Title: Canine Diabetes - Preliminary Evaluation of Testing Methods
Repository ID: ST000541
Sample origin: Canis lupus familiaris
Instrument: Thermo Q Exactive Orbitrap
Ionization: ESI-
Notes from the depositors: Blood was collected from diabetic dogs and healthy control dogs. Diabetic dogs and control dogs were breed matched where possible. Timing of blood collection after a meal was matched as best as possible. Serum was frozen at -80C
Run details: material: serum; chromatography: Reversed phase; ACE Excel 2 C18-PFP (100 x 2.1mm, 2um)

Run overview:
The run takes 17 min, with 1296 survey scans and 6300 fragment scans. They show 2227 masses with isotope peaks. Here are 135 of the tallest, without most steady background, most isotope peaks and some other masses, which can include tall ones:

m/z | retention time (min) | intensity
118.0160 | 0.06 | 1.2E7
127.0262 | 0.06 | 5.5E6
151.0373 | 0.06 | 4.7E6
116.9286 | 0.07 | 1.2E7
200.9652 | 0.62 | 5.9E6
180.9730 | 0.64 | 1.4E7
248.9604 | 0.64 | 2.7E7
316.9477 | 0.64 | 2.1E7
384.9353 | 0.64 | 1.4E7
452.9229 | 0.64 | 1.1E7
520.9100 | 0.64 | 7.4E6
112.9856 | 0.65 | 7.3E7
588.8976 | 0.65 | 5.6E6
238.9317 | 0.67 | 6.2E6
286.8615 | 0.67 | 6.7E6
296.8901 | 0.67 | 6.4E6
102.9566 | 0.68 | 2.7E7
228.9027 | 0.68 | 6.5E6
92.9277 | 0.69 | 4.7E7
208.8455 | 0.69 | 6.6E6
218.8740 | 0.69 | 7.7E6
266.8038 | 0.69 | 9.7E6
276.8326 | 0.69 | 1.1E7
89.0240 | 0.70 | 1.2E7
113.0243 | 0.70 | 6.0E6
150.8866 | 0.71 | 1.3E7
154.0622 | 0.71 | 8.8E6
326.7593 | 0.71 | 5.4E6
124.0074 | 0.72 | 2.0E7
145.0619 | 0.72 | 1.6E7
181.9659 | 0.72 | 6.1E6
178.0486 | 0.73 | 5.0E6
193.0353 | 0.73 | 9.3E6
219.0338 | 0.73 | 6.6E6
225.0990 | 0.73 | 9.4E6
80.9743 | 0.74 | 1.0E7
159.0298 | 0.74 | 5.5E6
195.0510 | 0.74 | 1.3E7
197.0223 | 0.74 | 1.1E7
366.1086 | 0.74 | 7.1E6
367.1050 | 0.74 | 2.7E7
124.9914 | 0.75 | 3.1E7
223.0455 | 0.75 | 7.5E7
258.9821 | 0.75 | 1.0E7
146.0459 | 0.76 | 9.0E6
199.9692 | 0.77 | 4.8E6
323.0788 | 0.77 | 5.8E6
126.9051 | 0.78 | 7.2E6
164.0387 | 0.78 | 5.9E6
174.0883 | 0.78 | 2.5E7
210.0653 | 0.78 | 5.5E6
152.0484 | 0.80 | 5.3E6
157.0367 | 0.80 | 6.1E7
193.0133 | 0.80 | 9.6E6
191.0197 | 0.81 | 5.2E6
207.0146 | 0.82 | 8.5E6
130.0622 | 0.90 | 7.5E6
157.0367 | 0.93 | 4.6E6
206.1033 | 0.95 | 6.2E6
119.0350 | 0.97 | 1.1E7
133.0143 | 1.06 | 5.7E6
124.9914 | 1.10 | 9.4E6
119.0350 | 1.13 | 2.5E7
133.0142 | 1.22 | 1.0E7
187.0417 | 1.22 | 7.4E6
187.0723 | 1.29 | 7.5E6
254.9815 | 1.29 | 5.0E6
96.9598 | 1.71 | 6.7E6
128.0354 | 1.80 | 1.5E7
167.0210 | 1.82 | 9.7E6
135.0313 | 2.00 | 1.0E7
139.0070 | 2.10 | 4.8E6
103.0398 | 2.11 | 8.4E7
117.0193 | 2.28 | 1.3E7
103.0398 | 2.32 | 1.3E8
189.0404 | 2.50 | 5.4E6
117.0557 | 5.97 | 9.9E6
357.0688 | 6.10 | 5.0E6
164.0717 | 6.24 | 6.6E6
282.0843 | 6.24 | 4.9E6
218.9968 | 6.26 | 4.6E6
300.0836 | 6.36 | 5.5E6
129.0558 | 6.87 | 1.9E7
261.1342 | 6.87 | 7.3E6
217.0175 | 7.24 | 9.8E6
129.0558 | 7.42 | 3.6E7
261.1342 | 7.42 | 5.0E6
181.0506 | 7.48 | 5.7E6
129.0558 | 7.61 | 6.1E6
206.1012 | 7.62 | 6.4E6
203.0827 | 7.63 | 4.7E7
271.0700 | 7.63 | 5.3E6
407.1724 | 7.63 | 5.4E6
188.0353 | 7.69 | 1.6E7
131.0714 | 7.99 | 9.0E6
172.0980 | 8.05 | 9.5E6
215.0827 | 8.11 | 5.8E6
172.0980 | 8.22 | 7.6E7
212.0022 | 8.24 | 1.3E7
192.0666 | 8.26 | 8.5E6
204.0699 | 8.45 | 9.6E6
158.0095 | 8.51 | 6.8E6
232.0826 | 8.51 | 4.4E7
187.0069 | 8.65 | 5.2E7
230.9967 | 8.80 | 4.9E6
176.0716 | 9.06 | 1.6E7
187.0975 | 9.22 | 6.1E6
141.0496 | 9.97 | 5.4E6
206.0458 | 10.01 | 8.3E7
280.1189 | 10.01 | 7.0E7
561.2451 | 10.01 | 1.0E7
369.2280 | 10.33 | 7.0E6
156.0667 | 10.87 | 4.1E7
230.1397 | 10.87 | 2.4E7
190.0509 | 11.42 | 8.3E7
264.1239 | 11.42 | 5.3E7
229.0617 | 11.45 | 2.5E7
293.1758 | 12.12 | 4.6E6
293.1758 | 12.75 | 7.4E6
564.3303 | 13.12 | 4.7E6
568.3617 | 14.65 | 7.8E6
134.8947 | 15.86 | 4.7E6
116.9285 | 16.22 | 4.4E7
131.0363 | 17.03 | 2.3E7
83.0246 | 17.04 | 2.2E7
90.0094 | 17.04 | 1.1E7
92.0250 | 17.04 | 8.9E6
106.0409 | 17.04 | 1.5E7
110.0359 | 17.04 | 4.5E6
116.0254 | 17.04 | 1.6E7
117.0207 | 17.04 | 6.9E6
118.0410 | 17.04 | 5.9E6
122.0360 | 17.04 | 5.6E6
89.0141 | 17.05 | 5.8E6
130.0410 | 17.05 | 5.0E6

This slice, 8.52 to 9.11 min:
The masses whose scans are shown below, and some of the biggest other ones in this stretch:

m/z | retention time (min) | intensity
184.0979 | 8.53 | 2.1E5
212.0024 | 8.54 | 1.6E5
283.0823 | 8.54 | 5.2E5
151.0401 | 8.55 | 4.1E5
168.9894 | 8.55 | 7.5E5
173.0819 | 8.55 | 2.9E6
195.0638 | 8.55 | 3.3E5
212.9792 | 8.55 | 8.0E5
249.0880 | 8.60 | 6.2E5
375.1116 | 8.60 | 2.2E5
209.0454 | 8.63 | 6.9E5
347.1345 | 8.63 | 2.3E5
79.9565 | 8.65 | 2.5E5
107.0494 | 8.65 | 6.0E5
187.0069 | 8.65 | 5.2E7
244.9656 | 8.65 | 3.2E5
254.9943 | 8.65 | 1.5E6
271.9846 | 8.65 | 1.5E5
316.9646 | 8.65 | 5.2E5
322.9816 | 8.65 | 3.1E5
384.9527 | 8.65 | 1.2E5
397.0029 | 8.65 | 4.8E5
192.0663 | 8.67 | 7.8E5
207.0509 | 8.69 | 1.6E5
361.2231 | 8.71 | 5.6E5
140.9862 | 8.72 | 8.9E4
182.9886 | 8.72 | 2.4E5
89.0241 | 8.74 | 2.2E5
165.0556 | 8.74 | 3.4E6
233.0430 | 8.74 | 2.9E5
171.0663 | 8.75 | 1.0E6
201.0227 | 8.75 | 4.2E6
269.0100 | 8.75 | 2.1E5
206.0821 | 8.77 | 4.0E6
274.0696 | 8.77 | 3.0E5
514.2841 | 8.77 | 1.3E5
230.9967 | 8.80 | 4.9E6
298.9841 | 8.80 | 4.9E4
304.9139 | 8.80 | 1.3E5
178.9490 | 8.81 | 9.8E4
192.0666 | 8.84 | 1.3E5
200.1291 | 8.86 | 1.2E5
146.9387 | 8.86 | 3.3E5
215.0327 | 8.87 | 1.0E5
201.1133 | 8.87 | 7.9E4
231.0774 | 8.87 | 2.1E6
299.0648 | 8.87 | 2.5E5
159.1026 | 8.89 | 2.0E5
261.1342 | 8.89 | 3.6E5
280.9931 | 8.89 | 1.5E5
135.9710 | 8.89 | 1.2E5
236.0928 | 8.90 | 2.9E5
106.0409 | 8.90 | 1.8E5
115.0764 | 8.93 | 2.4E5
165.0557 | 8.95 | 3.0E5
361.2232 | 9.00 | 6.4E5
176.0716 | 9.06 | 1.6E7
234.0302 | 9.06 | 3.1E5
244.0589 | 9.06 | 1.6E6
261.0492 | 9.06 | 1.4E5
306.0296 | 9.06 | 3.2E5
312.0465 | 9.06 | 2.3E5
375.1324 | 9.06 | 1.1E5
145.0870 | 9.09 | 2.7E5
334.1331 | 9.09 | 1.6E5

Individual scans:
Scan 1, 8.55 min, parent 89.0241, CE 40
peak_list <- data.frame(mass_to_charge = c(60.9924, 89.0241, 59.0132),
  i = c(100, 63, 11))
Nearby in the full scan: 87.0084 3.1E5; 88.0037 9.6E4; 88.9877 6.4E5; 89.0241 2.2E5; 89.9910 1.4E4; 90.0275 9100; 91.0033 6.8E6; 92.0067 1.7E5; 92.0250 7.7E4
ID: C3H5O3-; most likely C3H6O3 as [M-H]-. No structure assigned.
Chance of each structure for C3H6O3 [M-H]-:
Lactic acid, CC(O)C(=O)O, p=0.09
Dihydroxyacetone, O=C(CO)CO, p=0.09
oxetane-2,2-diol, OC1(O)CCO1, p=0.09
3-hydroxypropionic acid, O=C(O)CCO, p=0.07
prop-2-ene-1,1,1-triol, C=CC(O)(O)O, p=0.06
none of these, p=0.60

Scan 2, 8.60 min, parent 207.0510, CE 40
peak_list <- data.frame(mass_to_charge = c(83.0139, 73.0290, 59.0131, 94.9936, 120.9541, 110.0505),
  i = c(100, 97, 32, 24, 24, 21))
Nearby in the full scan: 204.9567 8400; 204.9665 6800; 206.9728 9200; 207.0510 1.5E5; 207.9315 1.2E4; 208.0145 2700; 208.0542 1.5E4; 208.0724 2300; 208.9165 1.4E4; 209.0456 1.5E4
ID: Ion formula C7H11O7-; adduct and structure open.

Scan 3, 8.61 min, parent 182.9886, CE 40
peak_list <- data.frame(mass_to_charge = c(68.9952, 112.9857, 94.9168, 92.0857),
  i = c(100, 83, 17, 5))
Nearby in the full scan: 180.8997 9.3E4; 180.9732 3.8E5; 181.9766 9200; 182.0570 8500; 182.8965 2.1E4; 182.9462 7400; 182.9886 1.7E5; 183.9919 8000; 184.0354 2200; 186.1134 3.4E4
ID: Fragment formulas: 112.9857 C2F3O2-, 68.9952 CF3-. Ion formula C3HF6O2-; adduct and structure open. Likely class: Organooxygen compounds.

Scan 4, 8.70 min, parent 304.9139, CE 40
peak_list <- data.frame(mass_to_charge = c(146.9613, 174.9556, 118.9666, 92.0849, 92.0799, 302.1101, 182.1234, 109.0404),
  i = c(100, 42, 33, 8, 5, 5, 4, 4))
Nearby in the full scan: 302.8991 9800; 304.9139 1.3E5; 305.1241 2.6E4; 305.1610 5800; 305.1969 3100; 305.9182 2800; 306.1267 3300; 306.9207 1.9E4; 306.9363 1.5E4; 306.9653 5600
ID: Reads as inorganic or metal-containing ion.

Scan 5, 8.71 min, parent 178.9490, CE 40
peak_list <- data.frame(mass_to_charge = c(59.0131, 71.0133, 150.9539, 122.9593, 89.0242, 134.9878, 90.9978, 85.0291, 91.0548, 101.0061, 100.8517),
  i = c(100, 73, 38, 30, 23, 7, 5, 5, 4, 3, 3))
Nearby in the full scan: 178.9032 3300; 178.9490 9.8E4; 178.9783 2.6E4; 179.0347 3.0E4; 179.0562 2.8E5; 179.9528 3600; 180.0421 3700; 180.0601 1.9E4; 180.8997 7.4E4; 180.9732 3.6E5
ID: Precursor loses CO to 150.9539. No confident formula. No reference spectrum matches. The spectrum may be mixed.

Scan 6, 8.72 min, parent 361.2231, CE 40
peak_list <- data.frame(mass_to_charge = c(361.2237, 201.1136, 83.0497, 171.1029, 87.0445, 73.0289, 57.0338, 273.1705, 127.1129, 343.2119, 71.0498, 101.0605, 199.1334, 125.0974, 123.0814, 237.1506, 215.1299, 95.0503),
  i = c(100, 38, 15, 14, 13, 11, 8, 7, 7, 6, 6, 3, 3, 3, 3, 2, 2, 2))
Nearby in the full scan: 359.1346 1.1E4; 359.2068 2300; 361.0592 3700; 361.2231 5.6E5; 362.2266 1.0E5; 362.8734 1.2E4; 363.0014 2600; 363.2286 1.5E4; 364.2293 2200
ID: C18H33O7-; most likely C18H34O7 as [M-H]-. No structure assigned. Likely class: Fatty Acyls.

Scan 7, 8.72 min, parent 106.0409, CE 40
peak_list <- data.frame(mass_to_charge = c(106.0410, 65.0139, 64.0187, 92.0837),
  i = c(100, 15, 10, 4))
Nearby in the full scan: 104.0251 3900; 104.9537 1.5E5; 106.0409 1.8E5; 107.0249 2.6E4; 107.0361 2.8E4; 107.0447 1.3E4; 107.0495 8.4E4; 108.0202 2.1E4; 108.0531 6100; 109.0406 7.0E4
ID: C5H4N3-; most likely C5H5N3 as [M-H]-. No structure assigned.
Chance of each structure for C5H5N3 [M-H]-:
2-(1-aminoethylidene)propanedinitrile, CC(N)=C(C#N)C#N, p=0.06
CC(CC#N)=NC#N (in silico), p=0.05
none of these, p=0.89

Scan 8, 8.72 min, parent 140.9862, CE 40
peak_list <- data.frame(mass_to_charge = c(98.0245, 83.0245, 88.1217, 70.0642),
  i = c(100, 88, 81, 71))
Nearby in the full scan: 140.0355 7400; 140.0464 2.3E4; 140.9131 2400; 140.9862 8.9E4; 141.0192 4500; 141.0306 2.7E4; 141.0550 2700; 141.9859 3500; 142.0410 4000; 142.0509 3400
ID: Best ion formula, uncertain: C2H5O5S-. Much of the strong signal is not assigned to this ion.

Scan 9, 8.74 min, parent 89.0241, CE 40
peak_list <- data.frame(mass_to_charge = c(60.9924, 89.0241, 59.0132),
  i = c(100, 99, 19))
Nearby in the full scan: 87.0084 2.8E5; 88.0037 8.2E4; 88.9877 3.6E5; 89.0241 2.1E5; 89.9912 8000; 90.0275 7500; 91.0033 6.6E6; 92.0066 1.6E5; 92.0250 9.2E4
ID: C3H5O3-; most likely C3H6O3 as [M-H]-. No structure assigned.
Chance of each structure for C3H6O3 [M-H]-:
Methoxyacetic acid, COCC(=O)O, p=0.08
2-hydroperoxypropanal, CC(C=O)OO, p=0.08
oxetane-2,2-diol, OC1(O)CCO1, p=0.08
Glyceraldehyde, O=CC(O)CO, p=0.06
3-hydroxypropionic acid, O=C(O)CCO, p=0.06
none of these, p=0.64

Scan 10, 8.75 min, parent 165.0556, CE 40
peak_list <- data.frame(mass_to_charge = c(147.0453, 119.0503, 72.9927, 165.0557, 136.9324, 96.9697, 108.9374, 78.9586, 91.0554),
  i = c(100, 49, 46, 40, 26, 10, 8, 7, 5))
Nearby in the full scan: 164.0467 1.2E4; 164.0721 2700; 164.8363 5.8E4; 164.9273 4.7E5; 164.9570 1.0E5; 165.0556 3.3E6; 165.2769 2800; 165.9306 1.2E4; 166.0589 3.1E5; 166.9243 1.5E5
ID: [M-H]- of 3-phenyllactic acid (C9H10O3); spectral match. C(=O)(O)C(O)Cc1ccccc1. Compound class: Phenylpropanoic acids.

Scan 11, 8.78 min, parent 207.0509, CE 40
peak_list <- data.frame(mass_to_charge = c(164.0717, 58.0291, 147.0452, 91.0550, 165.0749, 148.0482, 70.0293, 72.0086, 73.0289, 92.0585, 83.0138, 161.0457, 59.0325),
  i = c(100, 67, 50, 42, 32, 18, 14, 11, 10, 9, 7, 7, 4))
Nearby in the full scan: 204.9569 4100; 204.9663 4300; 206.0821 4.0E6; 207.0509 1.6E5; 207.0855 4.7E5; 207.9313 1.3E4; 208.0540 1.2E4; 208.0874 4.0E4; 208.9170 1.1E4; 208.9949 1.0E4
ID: Assigned product ions: 83.0138 C4H3O2-, 73.0289 C3H5O2-. Ion formula C7H11O7-; adduct and structure open. Much of the strong signal is not assigned to this ion. The spectrum may be mixed.

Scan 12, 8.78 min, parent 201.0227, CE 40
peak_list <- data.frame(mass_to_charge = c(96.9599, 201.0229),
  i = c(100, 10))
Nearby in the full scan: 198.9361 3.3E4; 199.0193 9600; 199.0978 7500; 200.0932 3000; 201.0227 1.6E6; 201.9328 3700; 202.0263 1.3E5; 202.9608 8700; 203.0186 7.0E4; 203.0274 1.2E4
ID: Ion formula C8H9O4S-; adduct and structure open.

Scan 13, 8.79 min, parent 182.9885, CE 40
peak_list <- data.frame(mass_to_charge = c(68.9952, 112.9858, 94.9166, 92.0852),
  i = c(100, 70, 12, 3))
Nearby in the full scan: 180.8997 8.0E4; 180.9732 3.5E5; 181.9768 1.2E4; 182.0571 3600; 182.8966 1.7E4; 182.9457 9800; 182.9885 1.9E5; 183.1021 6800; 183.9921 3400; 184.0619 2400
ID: Ion formula C3HF6O2-; adduct and structure open. Likely class: Organooxygen compounds.

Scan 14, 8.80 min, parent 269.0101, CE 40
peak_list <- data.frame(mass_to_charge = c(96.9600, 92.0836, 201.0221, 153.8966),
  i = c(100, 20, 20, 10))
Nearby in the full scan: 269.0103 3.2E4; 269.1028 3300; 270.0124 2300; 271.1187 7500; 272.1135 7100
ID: Best ion formula, uncertain: C9H10NaO6S-. This ion alone may not settle the call.

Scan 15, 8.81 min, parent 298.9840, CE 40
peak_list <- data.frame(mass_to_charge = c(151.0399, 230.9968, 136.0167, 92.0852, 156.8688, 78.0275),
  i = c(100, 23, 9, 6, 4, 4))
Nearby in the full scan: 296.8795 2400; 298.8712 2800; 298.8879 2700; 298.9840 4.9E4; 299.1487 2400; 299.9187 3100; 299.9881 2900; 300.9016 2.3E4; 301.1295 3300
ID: C9H8NaO8S-; most likely C8H8O6S as [M-H+HCOONa]-. No structure assigned. This ion alone may not settle the call.

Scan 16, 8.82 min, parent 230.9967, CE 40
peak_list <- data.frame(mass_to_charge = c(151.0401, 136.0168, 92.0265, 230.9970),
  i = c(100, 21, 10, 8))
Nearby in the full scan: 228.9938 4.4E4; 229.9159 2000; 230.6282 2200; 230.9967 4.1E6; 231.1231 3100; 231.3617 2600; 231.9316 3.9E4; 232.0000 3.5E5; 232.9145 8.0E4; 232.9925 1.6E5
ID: Comes out with scan 15, and the two masses fit one molecule, C8H8O6S, as [M-H+HCOONa]- there and [M-H]- here. So this ion is probably C8H7O6S-.

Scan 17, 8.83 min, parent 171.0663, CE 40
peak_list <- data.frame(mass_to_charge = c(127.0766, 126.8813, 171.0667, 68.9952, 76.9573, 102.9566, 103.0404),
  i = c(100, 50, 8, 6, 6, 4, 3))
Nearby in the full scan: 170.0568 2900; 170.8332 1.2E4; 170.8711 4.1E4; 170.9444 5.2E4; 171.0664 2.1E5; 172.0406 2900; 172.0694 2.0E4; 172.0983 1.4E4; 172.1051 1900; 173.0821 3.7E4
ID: C8H11O4-; most likely C8H12O4 as [M-H]-. No structure assigned.
Chance of each structure for C8H12O4 [M-H]-:
1,4-Cyclohexanedicarboxylic acid, O=C(O)C1CCC(C(=O)O)CC1, p=0.20
cyclohexane-1,1-dicarboxylic acid, O=C(O)C1(C(=O)O)CCCCC1, p=0.07
1,2-Cyclohexanedicarboxylic acid, O=C(O)C1CCCCC1C(=O)O, p=0.06
1,3-Cyclohexanedicarboxylic acid, O=C(O)C1CCCC(C(=O)O)C1, p=0.05
none of these, p=0.62

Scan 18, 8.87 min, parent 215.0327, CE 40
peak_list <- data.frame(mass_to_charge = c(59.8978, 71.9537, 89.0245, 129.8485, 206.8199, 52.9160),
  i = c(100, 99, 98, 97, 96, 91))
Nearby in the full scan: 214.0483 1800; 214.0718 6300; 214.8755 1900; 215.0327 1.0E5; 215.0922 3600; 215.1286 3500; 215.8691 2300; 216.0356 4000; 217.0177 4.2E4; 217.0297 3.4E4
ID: Reads as inorganic or metal-containing ion.

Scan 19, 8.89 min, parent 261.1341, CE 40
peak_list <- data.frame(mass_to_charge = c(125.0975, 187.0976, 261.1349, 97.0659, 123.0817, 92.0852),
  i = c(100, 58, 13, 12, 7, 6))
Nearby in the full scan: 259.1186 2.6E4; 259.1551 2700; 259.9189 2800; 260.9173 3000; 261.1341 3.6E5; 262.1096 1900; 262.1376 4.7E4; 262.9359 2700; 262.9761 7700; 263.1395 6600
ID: Ion formula C12H21O6-; adduct and structure open. Likely class: Hydroxy acids and derivatives.

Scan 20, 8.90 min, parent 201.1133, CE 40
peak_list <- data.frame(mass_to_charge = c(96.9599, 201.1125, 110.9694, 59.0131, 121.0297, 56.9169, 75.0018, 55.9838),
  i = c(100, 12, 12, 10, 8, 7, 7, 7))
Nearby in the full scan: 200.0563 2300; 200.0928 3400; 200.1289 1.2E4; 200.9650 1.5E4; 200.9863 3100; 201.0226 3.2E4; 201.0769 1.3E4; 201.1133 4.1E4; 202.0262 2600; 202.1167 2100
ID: Ion formula C10H17O4-; adduct and structure open. Much of the strong signal is not assigned to this ion. The spectrum may be mixed.

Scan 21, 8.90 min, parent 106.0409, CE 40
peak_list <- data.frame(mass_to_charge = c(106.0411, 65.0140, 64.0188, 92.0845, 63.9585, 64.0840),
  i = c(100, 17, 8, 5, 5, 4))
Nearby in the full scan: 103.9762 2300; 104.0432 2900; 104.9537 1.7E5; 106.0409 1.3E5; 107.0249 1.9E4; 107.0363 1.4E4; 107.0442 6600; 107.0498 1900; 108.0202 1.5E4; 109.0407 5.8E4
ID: C5H4N3-; most likely C5H5N3 as [M-H]-. No structure assigned.
Chance of each structure for C5H5N3 [M-H]-:
5H-imidazo[1,2-b]pyrazole, c1cn2[nH]ccc2n1, p=0.10
none of these, p=0.90

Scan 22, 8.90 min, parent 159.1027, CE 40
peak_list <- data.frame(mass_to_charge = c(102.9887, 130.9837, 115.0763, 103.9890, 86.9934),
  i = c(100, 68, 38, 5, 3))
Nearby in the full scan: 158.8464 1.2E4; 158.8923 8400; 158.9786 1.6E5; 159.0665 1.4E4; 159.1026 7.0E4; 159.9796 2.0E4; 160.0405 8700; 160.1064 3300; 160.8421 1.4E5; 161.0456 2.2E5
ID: Best ion formula, uncertain: C8H15O3-. Much of the strong signal is not assigned to this ion. The spectrum may be mixed.

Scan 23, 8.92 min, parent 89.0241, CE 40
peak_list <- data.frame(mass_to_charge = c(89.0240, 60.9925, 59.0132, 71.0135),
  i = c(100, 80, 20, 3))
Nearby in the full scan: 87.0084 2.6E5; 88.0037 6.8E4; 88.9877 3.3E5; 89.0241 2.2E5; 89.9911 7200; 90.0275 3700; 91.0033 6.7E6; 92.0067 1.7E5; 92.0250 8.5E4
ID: Assigned ions: 71.0135 C3H3O2-, 60.9925 CHO3-, 59.0132 C2H3O2-. C3H5O3-; most likely C3H6O3 as [M-H]-. No structure assigned.
Chance of each structure for C3H6O3 [M-H]-:
Lactic acid, CC(O)C(=O)O, p=0.18
Dihydroxyacetone, O=C(CO)CO, p=0.14
oxetane-2,2-diol, OC1(O)CCO1, p=0.09
3-hydroxypropionic acid, O=C(O)CCO, p=0.07
prop-2-ene-1,1,1-triol, C=CC(O)(O)O, p=0.06
none of these, p=0.46

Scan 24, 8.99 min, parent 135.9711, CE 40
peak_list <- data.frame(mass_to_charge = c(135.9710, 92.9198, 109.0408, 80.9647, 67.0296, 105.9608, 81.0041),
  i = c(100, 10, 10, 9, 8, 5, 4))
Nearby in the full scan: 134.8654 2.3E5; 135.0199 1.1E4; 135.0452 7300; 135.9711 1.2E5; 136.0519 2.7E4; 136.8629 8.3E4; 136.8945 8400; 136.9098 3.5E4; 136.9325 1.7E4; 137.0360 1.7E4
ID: Precursor loses CH2O to 105.9608. C2H2NO4S-; most likely C2H3NO4S as [M-H]-. No structure assigned.

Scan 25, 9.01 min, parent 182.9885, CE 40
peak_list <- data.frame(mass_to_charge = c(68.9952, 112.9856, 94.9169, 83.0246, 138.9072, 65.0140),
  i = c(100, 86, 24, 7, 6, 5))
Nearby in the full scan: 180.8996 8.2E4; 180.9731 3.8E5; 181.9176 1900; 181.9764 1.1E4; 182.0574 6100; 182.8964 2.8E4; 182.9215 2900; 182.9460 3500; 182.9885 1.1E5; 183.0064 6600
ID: Ion formula C3HF6O2-; adduct and structure open. Likely class: Organooxygen compounds.

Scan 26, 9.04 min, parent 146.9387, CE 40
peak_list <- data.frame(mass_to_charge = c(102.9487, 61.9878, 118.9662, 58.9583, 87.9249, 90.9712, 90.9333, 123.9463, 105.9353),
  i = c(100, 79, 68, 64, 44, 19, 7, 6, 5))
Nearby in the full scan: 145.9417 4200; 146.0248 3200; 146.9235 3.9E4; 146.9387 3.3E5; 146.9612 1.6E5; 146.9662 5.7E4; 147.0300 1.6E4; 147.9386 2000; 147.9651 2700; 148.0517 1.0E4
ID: Reads as inorganic or metal-containing ion.

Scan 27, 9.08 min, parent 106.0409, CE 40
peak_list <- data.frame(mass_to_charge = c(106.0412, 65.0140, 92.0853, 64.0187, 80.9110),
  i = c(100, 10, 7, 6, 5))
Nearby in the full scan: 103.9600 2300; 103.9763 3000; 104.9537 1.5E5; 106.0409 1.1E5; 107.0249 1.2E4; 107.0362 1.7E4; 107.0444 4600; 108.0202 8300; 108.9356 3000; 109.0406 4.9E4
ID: C5H4N3-; most likely C5H5N3 as [M-H]-. No structure assigned.
Chance of each structure for C5H5N3 [M-H]-:
5H-imidazo[1,2-b]pyrazole, c1cn2[nH]ccc2n1, p=0.10
none of these, p=0.90

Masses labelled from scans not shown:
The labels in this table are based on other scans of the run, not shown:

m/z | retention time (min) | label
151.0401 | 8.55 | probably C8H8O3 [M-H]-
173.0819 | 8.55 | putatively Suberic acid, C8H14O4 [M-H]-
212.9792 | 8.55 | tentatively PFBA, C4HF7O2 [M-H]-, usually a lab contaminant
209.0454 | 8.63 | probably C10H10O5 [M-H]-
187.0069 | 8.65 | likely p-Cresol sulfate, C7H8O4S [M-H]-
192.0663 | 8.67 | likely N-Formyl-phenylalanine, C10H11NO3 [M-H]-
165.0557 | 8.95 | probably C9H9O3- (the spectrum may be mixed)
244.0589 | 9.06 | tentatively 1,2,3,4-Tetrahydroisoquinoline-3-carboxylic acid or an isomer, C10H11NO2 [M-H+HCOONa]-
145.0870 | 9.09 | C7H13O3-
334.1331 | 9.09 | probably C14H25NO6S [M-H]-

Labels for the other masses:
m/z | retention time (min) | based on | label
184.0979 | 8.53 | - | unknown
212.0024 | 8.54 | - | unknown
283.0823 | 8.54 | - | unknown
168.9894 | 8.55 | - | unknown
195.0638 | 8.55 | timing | probably [M+Na-2H]- of the molecule that gives 173.0819 (putatively Suberic acid)
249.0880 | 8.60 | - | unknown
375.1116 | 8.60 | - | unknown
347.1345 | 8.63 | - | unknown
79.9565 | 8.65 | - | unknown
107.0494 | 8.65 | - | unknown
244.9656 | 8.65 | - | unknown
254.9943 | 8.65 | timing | probably [M-H+HCOONa]- of the molecule that gives 187.0069 (likely p-Cresol sulfate)
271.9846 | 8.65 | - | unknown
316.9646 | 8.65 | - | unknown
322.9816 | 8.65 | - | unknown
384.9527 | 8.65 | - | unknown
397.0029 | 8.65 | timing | probably [2M+Na-2H]- of the molecule that gives 187.0069 (likely p-Cresol sulfate)
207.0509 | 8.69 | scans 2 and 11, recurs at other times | C7H11O7- (perhaps background, or a peak's tail)
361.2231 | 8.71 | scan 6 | probably C18H34O7 [M-H]-
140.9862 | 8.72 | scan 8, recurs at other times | tentatively C2H5O5S- (the spectrum may be mixed) (perhaps background, or a peak's tail)
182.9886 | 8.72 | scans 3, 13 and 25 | C3HF6O2-
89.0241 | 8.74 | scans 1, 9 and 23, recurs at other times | probably C3H6O3 [M-H]- (perhaps background, or a peak's tail)
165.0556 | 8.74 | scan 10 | putatively 3-phenyllactic acid, C9H10O3 [M-H]-
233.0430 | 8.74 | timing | probably [M-H+HCOONa]- of the molecule that gives 165.0556 (putatively 3-phenyllactic acid)
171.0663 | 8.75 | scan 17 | probably C8H12O4 [M-H]-
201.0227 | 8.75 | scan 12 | C8H9O4S-
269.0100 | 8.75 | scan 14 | tentatively C9H10NaO6S-
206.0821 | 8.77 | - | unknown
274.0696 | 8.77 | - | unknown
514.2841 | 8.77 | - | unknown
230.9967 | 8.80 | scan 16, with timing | probably [M-H]- of the molecule that gives 298.9841 (C8H8O6S)
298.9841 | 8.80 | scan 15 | probably C8H8O6S [M-H+HCOONa]-
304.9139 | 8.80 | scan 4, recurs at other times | probably an inorganic or metal-containing ion (perhaps background, or a peak's tail)
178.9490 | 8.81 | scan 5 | unknown
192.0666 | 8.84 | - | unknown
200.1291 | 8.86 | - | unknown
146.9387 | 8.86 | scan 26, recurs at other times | probably an inorganic or metal-containing ion (perhaps background, or a peak's tail)
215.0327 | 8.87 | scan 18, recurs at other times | probably an inorganic or metal-containing ion (perhaps background, or a peak's tail)
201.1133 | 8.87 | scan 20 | probably C10H17O4- (the spectrum may be mixed)
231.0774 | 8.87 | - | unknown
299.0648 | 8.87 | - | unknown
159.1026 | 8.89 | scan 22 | tentatively C8H15O3- (the spectrum may be mixed)
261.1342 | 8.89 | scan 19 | C12H21O6-
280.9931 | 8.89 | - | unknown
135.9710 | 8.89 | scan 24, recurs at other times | probably C2H3NO4S [M-H]- (perhaps background, or a peak's tail)
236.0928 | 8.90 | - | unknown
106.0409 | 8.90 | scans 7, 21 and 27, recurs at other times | probably C5H5N3 [M-H]- (perhaps background, or a peak's tail)
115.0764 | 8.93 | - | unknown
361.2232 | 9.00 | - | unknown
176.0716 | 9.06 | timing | probably [M-H]- of the molecule that gives 244.0589 (C10H11NO2)
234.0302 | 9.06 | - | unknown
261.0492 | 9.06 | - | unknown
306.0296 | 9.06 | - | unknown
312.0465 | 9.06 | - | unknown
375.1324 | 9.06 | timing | probably [2M+Na-2H]- of the molecule that gives 244.0589 (C10H11NO2)

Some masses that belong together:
- At 8.55 min, 2 masses probably come from one molecule, putatively Suberic acid (C8H14O4): 173.0819 [M-H]- and 195.0638 [M+Na-2H]-.
- At 8.65 min, 3 masses probably come from one molecule, likely p-Cresol sulfate (C7H8O4S): 187.0069 [M-H]-, 254.9943 [M-H+HCOONa]- and 397.0029 [2M+Na-2H]-.
- At 8.74 min, 2 masses probably come from one molecule, putatively 3-phenyllactic acid (C9H10O3): 165.0556 [M-H]- and 233.0430 [M-H+HCOONa]-.
- At 8.80 min, 2 masses probably come from one molecule, C8H8O6S: 298.9841 [M-H+HCOONa]- and 230.9967 [M-H]-.
- At 9.06 min, 3 masses probably come from one molecule, tentatively 1,2,3,4-Tetrahydroisoquinoline-3-carboxylic acid or an isomer (C10H11NO2): 244.0589 [M-H+HCOONa]-, 176.0716 [M-H]- and 375.1324 [2M+Na-2H]-.